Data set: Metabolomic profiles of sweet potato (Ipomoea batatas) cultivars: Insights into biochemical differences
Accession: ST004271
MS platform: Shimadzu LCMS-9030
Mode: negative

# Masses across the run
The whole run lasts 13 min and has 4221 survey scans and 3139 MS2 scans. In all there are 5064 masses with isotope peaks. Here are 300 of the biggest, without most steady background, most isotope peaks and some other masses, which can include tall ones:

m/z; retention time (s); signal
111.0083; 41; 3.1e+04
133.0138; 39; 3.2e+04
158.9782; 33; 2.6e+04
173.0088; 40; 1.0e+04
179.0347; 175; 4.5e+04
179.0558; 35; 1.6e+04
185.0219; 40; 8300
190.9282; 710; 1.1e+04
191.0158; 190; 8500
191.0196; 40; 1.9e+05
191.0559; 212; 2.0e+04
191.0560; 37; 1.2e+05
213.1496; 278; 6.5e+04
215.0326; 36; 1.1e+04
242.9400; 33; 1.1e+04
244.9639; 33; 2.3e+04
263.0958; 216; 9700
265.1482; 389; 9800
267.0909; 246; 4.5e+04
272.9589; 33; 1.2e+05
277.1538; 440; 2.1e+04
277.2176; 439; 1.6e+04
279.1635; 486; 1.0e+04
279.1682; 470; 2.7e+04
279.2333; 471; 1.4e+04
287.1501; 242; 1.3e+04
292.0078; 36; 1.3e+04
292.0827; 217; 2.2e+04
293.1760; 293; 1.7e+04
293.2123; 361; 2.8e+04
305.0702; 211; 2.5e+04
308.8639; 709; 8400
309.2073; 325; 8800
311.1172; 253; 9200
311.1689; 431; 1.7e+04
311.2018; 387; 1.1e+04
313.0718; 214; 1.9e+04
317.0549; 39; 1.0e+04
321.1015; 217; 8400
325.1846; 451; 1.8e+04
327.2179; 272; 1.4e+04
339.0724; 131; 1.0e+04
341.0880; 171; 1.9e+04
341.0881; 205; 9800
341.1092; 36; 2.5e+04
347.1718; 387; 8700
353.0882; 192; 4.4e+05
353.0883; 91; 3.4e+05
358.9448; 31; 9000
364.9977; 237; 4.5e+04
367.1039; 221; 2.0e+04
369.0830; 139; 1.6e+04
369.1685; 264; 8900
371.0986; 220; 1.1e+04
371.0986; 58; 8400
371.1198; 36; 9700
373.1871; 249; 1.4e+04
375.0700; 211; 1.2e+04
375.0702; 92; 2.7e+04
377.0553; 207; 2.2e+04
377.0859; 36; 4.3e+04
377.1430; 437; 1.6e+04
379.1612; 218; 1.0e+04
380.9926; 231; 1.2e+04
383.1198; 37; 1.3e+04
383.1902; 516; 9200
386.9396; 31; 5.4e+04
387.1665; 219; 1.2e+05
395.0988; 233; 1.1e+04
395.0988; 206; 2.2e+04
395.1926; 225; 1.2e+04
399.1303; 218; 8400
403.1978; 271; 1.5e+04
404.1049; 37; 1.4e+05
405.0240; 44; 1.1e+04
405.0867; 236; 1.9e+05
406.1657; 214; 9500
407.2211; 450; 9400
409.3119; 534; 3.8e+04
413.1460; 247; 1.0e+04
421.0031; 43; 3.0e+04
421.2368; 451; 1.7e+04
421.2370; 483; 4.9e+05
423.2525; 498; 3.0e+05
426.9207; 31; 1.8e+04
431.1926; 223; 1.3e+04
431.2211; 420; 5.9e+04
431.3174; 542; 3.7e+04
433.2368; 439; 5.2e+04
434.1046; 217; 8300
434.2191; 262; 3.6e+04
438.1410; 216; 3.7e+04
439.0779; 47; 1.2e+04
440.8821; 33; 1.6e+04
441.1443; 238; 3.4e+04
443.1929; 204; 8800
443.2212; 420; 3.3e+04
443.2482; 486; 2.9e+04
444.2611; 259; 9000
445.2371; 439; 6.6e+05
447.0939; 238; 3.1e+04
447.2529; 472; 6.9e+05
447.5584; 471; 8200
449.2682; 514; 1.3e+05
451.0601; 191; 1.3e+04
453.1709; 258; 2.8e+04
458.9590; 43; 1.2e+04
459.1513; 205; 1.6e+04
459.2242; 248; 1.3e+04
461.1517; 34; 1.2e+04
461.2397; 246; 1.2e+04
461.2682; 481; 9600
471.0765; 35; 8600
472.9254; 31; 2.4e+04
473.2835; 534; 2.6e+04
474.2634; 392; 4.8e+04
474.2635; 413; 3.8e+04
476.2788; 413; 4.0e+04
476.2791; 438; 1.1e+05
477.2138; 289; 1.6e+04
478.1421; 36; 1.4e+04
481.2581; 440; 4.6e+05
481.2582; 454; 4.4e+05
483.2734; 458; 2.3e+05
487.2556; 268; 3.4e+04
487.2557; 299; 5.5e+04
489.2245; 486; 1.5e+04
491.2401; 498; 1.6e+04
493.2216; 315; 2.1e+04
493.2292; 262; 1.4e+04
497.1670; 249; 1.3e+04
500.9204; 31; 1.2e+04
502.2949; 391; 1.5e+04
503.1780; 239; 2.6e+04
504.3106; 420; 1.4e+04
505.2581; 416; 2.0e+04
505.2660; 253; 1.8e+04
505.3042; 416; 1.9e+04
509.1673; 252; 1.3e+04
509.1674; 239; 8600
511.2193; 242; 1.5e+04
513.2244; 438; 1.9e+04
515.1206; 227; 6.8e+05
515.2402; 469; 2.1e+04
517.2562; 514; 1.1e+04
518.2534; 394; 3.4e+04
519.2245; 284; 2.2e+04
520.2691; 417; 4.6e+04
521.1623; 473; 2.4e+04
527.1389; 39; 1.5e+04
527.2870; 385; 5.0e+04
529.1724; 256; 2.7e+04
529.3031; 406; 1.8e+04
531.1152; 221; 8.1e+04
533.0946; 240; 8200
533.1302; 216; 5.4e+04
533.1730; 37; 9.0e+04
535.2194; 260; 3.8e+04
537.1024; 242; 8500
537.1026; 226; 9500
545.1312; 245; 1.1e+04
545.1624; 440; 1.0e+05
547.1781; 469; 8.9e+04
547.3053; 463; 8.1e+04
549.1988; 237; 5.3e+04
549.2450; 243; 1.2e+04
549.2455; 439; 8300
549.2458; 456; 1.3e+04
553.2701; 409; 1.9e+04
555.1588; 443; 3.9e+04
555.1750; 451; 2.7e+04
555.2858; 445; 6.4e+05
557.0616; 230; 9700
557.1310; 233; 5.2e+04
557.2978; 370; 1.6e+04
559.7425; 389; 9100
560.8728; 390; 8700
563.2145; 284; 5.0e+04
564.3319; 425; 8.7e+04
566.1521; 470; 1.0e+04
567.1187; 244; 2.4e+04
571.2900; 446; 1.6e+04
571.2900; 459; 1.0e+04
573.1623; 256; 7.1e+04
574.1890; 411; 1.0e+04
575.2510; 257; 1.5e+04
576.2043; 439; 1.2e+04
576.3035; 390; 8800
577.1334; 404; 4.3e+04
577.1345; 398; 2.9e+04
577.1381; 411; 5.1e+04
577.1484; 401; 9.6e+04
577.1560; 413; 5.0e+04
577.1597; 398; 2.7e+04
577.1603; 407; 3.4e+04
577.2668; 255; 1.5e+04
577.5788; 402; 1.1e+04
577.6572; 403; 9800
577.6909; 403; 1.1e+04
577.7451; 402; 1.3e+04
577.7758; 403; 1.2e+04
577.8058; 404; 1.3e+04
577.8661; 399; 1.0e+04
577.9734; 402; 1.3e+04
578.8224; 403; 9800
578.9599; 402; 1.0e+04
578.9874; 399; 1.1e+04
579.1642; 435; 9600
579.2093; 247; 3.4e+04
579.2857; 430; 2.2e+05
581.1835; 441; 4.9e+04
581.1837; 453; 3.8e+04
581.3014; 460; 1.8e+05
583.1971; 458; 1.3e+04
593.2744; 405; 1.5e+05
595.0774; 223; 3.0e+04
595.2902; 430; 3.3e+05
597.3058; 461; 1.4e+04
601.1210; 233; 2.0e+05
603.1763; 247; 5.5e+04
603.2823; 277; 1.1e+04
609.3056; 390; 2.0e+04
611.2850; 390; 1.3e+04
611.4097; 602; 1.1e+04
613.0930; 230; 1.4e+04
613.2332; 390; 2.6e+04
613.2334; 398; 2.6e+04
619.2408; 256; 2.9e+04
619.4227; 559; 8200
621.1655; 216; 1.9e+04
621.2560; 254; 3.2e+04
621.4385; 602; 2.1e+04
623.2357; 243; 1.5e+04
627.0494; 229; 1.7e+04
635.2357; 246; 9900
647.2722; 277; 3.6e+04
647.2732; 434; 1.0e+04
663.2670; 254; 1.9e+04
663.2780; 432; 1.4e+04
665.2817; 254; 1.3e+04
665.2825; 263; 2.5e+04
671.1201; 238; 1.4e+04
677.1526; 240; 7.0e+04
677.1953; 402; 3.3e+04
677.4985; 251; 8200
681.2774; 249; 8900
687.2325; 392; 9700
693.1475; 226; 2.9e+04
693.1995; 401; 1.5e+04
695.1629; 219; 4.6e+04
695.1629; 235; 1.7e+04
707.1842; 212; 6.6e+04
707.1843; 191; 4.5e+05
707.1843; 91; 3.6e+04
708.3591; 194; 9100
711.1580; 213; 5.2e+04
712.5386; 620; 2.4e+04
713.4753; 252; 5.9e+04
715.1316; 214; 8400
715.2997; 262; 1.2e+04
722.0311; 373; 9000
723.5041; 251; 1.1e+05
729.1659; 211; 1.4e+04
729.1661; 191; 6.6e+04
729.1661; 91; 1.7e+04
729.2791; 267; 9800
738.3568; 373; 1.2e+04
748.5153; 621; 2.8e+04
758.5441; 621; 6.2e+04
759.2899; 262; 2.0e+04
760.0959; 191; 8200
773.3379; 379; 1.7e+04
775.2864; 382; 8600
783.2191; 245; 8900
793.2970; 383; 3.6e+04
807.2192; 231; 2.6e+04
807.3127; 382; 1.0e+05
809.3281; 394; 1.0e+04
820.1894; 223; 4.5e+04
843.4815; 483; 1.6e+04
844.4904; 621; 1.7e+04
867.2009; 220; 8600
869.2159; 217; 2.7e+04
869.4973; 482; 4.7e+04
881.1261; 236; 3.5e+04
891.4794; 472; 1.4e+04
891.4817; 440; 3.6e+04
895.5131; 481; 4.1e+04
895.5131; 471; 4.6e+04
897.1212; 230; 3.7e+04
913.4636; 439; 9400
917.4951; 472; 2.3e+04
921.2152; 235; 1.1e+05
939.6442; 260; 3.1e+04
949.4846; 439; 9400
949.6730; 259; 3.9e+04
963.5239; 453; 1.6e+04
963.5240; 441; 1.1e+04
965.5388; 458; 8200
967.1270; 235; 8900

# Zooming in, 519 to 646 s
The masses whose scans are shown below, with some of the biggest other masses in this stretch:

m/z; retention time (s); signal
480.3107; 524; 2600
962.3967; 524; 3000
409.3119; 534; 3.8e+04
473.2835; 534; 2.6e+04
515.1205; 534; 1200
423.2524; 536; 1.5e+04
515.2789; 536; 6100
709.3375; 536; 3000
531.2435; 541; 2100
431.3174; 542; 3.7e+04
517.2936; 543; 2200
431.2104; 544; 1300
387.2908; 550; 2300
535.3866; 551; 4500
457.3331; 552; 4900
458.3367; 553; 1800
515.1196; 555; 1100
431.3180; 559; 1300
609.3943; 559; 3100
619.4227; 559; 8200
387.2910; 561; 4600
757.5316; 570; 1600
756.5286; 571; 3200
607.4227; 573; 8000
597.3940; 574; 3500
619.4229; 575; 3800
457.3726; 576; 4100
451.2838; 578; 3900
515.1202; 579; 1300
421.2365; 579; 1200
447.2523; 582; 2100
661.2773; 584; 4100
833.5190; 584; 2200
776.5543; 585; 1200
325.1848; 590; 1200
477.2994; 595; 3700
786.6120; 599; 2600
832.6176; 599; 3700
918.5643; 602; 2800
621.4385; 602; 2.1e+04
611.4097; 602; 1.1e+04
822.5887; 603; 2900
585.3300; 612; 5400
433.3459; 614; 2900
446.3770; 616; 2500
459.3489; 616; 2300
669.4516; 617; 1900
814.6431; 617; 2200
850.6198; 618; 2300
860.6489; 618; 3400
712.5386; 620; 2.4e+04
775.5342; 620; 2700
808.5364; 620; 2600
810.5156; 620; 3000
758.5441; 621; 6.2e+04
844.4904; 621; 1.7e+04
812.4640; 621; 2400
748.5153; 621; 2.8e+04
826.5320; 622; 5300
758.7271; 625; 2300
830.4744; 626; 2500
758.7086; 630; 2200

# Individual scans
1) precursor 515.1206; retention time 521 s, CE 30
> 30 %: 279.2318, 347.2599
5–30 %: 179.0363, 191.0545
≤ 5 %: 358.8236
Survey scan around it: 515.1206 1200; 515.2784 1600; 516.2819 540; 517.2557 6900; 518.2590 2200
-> Ion formula probably C25H23O12-. A better scan would help confirm this. Some main peaks are unassigned, so the spectrum may be mixed. The spectrum may be mixed.

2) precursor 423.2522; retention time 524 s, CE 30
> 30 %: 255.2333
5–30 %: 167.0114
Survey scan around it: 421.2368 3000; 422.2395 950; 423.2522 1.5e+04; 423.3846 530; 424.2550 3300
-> Tentatively CCCCCCCCCCCCCCCC(=O)OCC(O)COP(=O)(O)OC or a related isomer (C20H41O7P, [M-H]-). Likely class: Glycerophospholipids.

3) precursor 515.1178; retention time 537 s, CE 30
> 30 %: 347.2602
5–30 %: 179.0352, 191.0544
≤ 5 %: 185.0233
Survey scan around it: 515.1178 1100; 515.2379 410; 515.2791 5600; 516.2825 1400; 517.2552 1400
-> Ion formula C25H23O12-; adduct and structure open. Some main peaks are unassigned, so the spectrum may be mixed. The spectrum may be mixed.

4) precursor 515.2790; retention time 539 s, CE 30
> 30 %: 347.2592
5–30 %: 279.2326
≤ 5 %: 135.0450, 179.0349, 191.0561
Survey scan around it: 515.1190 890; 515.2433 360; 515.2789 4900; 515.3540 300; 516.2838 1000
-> Level 4: C26H45O8P | [M-H]-.

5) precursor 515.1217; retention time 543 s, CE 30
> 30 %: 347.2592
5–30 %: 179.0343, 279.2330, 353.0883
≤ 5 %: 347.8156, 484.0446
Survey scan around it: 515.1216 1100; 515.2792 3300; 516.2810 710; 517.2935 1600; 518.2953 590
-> Ion formula C25H23O12-; adduct and structure open. Some main peaks are unassigned, so the spectrum may be mixed. The spectrum may be mixed.

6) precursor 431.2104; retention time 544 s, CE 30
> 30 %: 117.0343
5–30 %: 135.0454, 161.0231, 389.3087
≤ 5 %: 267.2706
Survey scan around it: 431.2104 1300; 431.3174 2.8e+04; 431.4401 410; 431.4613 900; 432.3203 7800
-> Candidate ion formulas, none certain: C25H27N4O3- 0.19. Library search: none. The spectrum may be mixed.

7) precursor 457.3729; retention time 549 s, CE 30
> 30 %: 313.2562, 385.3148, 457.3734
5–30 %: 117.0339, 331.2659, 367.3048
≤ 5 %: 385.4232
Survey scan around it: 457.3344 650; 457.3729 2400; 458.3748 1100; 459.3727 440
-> Candidate ion formulas, none certain: C27H53O3S- 0.69. Top candidate: [M-H]- of C27H54O3S. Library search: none.

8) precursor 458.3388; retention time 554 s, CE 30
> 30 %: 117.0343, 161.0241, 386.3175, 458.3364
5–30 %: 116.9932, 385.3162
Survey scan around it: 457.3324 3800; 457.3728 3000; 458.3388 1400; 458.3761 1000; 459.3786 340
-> Candidate ion formulas, none certain: C27H44N3O3- 0.34. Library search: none.

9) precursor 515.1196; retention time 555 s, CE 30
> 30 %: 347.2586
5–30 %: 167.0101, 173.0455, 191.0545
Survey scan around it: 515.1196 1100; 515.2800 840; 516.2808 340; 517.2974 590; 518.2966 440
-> Ion formula C25H23O12-; adduct and structure open. A better scan would help confirm this. Some main peaks are unassigned, so the spectrum may be mixed.

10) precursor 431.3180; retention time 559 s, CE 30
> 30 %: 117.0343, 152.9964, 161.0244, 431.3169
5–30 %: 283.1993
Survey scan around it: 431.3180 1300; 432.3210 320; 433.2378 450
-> Likely formula C27H44O4 ([M-H]-, ion C27H43O4-). A better scan would help confirm this.

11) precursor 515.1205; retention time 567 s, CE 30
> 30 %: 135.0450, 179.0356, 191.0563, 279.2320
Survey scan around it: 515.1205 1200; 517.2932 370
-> [M-H]- of C25H24O12; probably Isochlorogenic acid A, O=C(C=Cc1ccc(O)c(O)c1)OC1CC(O)(C(=O)O)CC(OC(=O)C=Cc2ccc(O)c(O)c2)C1O or a near isomer.
Structure candidates for C25H24O12 [M-H]-, most likely first: Isochlorogenic acid A, O=C(C=Cc1ccc(O)c(O)c1)OC1CC(O)(C(=O)O)CC(OC(=O)C=Cc2ccc(O)c(O)c2)C1O 35%; Cynarin, O=C(C=Cc1ccc(O)c(O)c1)OC1CC(OC(=O)C=Cc2ccc(O)c(O)c2)(C(=O)O)CC(O)C1O 24%; O=C(C=Cc1ccc(O)c(O)c1)OC1CC(OC(=O)C=Cc2ccc(O)c(O)c2)C(O)C(O)(C(=O)O)C1 8%; 3,4-di-O-caffeoylquinic acid, O=C(C=Cc1ccc(O)c(O)c1)OC1CC(O)(C(=O)O)CC(O)C1OC(=O)C=Cc1ccc(O)c(O)c1 6%; not listed 27%

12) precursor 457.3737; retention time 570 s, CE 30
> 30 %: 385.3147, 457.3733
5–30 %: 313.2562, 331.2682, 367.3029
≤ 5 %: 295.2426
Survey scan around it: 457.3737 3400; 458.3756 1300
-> Candidate ion formulas, none certain: C27H53O3S- 0.30. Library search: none.

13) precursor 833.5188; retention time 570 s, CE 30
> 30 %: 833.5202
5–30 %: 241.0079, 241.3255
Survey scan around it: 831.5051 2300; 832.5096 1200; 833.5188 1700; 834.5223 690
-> Ion formula C43H78O13P-; adduct and structure open. A better scan would help confirm this.

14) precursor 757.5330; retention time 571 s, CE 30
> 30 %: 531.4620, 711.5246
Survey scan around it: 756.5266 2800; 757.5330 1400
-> Precursor loses CH2O2 to 711.5246. Ion formula probably C41H74NO11-. What was isolated is the M+1 isotope of that ion.

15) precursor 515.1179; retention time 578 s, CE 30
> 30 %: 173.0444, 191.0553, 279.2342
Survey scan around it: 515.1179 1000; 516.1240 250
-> Ion formula probably C25H23O12-.
Structure candidates for C25H24O12 [M-H]-, most likely first: Isochlorogenic acid A, O=C(C=Cc1ccc(O)c(O)c1)OC1CC(O)(C(=O)O)CC(OC(=O)C=Cc2ccc(O)c(O)c2)C1O 12%; 3,4-di-O-caffeoylquinic acid, O=C(C=Cc1ccc(O)c(O)c1)OC1CC(O)(C(=O)O)CC(O)C1OC(=O)C=Cc1ccc(O)c(O)c1 10%; Cynarin, O=C(C=Cc1ccc(O)c(O)c1)OC1CC(OC(=O)C=Cc2ccc(O)c(O)c2)(C(=O)O)CC(O)C1O 6%; O=C(C=Cc1ccc(O)c(O)c1)OC1CC(O)(C(=O)O)CC(O)C1OC(=O)C=Cc1cc(O)cc(O)c1 4%; 1,4-Dicaffeoylquinic acid, O=C(C=Cc1ccc(O)c(O)c1)OC1C(O)CC(OC(=O)C=Cc2ccc(O)c(O)c2)(C(=O)O)CC1O 4%; not listed 64%

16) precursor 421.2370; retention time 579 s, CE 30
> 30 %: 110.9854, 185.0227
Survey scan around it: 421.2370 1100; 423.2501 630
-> Likely formula C20H39O7P ([M-H]-, ion C20H38O7P-). Likely class: Glycerophospholipids.
Structure candidates for C20H39O7P [M-H]-, most likely first: CCCCCCC=CCCCCCCCC(=O)OCC(O)COP(=O)(O)OC (in silico) 14%; not listed 86%

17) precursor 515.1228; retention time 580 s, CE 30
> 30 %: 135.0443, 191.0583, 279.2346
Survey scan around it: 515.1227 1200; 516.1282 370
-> Ion formula C25H23O12-; adduct and structure open. A better scan would help confirm this. Some main peaks are unassigned, so the spectrum may be mixed.

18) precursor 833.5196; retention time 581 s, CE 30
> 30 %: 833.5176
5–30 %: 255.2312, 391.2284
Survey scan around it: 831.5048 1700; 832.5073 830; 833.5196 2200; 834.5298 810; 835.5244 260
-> Ion formula probably C43H78O13P-.

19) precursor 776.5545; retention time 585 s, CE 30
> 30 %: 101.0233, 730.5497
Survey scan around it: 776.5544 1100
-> Ion formula probably C41H78NO12-. A better scan would help confirm this.

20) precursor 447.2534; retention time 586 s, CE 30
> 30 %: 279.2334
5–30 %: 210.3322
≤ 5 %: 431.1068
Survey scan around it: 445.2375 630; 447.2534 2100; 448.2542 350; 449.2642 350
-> Tentatively CCCCCC=CCC=CCCCCCCCC(=O)OCC(O)COP(=O)(O)OC or a related isomer (C22H41O7P, [M-H]-). Likely class: Glycerophospholipids. A better scan would help confirm this.

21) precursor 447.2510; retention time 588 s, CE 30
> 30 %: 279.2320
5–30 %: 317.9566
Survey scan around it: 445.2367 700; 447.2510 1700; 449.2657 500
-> Tentatively CCCCCC=CCC=CCCCCCCCC(=O)OCC(O)COP(=O)(O)OC or a related isomer (C22H41O7P, [M-H]-). Likely class: Glycerophospholipids. A better scan would help confirm this.

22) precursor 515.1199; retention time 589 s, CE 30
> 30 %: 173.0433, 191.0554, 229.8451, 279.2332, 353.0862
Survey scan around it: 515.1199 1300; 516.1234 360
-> [M-H]- of C25H24O12; probably 3,4-di-O-caffeoylquinic acid, O=C(C=Cc1ccc(O)c(O)c1)OC1CC(O)(C(=O)O)CC(O)C1OC(=O)C=Cc1ccc(O)c(O)c1 or a near isomer. Some main peaks are unassigned, so the spectrum may be mixed.

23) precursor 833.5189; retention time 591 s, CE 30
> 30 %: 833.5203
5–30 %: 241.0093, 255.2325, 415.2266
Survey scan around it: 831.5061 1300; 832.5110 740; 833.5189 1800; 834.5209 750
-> Probably PI 34:2, C43H79O13P, as [M-H]-.

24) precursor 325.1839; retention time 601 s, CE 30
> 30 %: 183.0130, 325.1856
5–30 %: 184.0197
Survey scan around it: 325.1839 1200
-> Ion formula C18H29O3S-; adduct and structure open. A better scan would help confirm this.

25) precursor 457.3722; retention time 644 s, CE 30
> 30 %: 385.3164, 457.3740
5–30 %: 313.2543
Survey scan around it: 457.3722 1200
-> Ion formula probably C30H49O3-. A better scan would help confirm this. Some main peaks are unassigned, so the spectrum may be mixed.

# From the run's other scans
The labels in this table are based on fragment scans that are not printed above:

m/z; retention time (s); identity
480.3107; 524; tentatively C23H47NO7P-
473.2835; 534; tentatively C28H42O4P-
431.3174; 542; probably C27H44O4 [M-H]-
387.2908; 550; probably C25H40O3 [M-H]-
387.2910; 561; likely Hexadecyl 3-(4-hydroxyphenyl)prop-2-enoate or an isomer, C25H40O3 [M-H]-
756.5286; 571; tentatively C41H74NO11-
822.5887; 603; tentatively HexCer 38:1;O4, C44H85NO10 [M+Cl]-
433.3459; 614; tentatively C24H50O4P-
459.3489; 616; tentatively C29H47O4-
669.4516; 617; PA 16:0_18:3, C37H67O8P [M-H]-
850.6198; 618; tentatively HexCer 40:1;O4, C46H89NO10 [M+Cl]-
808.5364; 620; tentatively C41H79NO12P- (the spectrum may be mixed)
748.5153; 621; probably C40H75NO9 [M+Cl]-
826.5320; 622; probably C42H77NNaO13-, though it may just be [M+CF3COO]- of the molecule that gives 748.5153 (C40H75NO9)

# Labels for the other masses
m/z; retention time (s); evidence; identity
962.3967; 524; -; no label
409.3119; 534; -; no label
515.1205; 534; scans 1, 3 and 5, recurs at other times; tentatively C25H23O12- (the spectrum may be mixed) (perhaps background, or a peak's tail)
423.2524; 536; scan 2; tentatively CCCCCCCCCCCCCCCC(=O)OCC(O)COP(=O)(O)OC or an isomer, C20H41O7P [M-H]-
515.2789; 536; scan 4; probably C26H45O8P [M-H]-
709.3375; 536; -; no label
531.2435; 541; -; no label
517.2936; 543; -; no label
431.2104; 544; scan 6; no label
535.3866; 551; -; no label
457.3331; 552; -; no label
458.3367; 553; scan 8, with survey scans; probably an isotope peak of 457.3331
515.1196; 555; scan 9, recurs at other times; probably C25H23O12- (the spectrum may be mixed) (perhaps background, or a peak's tail)
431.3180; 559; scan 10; probably C27H44O4 [M-H]-
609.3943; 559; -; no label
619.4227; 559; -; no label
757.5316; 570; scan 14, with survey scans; probably an isotope peak of 756.5286
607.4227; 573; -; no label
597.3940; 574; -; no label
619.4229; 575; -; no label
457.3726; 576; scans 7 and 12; no label
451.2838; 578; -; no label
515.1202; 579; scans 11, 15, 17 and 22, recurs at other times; likely Isochlorogenic acid A or an isomer, C25H24O12 [M-H]- (perhaps background, or a peak's tail)
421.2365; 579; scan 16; probably C20H39O7P [M-H]-
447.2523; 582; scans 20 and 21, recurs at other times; tentatively CCCCCC=CCC=CCCCCCCCC(=O)OCC(O)COP(=O)(O)OC or an isomer, C22H41O7P [M-H]- (perhaps background, or a peak's tail)
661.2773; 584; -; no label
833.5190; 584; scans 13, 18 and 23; likely PI 34:2, C43H79O13P [M-H]-
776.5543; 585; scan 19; tentatively C41H78NO12-
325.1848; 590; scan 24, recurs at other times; probably C18H29O3S- (perhaps background, or a peak's tail)
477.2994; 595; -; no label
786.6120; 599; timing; probably [M-H]- of the molecule that gives 822.5887 (tentatively HexCer 38:1;O4)
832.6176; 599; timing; probably [M+HCOO]- of the molecule that gives 822.5887 (tentatively HexCer 38:1;O4)
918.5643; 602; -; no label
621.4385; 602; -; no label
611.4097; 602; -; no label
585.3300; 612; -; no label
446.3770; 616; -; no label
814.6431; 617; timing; probably [M-H]- of the molecule that gives 850.6198 (tentatively HexCer 40:1;O4)
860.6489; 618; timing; probably [M+HCOO]- of the molecule that gives 850.6198 (tentatively HexCer 40:1;O4)
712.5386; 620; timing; probably [M-H]- of the molecule that gives 748.5153 (C40H75NO9)
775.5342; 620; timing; probably [M+NO3]- of the molecule that gives 748.5153 (C40H75NO9)
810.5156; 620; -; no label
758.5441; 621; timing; probably [M+HCOO]- of the molecule that gives 748.5153 (C40H75NO9)
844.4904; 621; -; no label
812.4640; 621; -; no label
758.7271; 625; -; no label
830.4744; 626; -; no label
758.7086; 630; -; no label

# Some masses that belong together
- At 603 s, 3 masses probably come from one molecule, tentatively HexCer 38:1;O4 (C44H85NO10): 822.5887 [M+Cl]-, 786.6120 [M-H]- and 832.6176 [M+HCOO]-.
- At 618 s, 3 masses probably come from one molecule, tentatively HexCer 40:1;O4 (C46H89NO10): 850.6198 [M+Cl]-, 814.6431 [M-H]- and 860.6489 [M+HCOO]-.
- At 621 s, 4 masses probably come from one molecule, C40H75NO9: 748.5153 [M+Cl]-, 712.5386 [M-H]-, 758.5441 [M+HCOO]- and 775.5342 [M+NO3]-.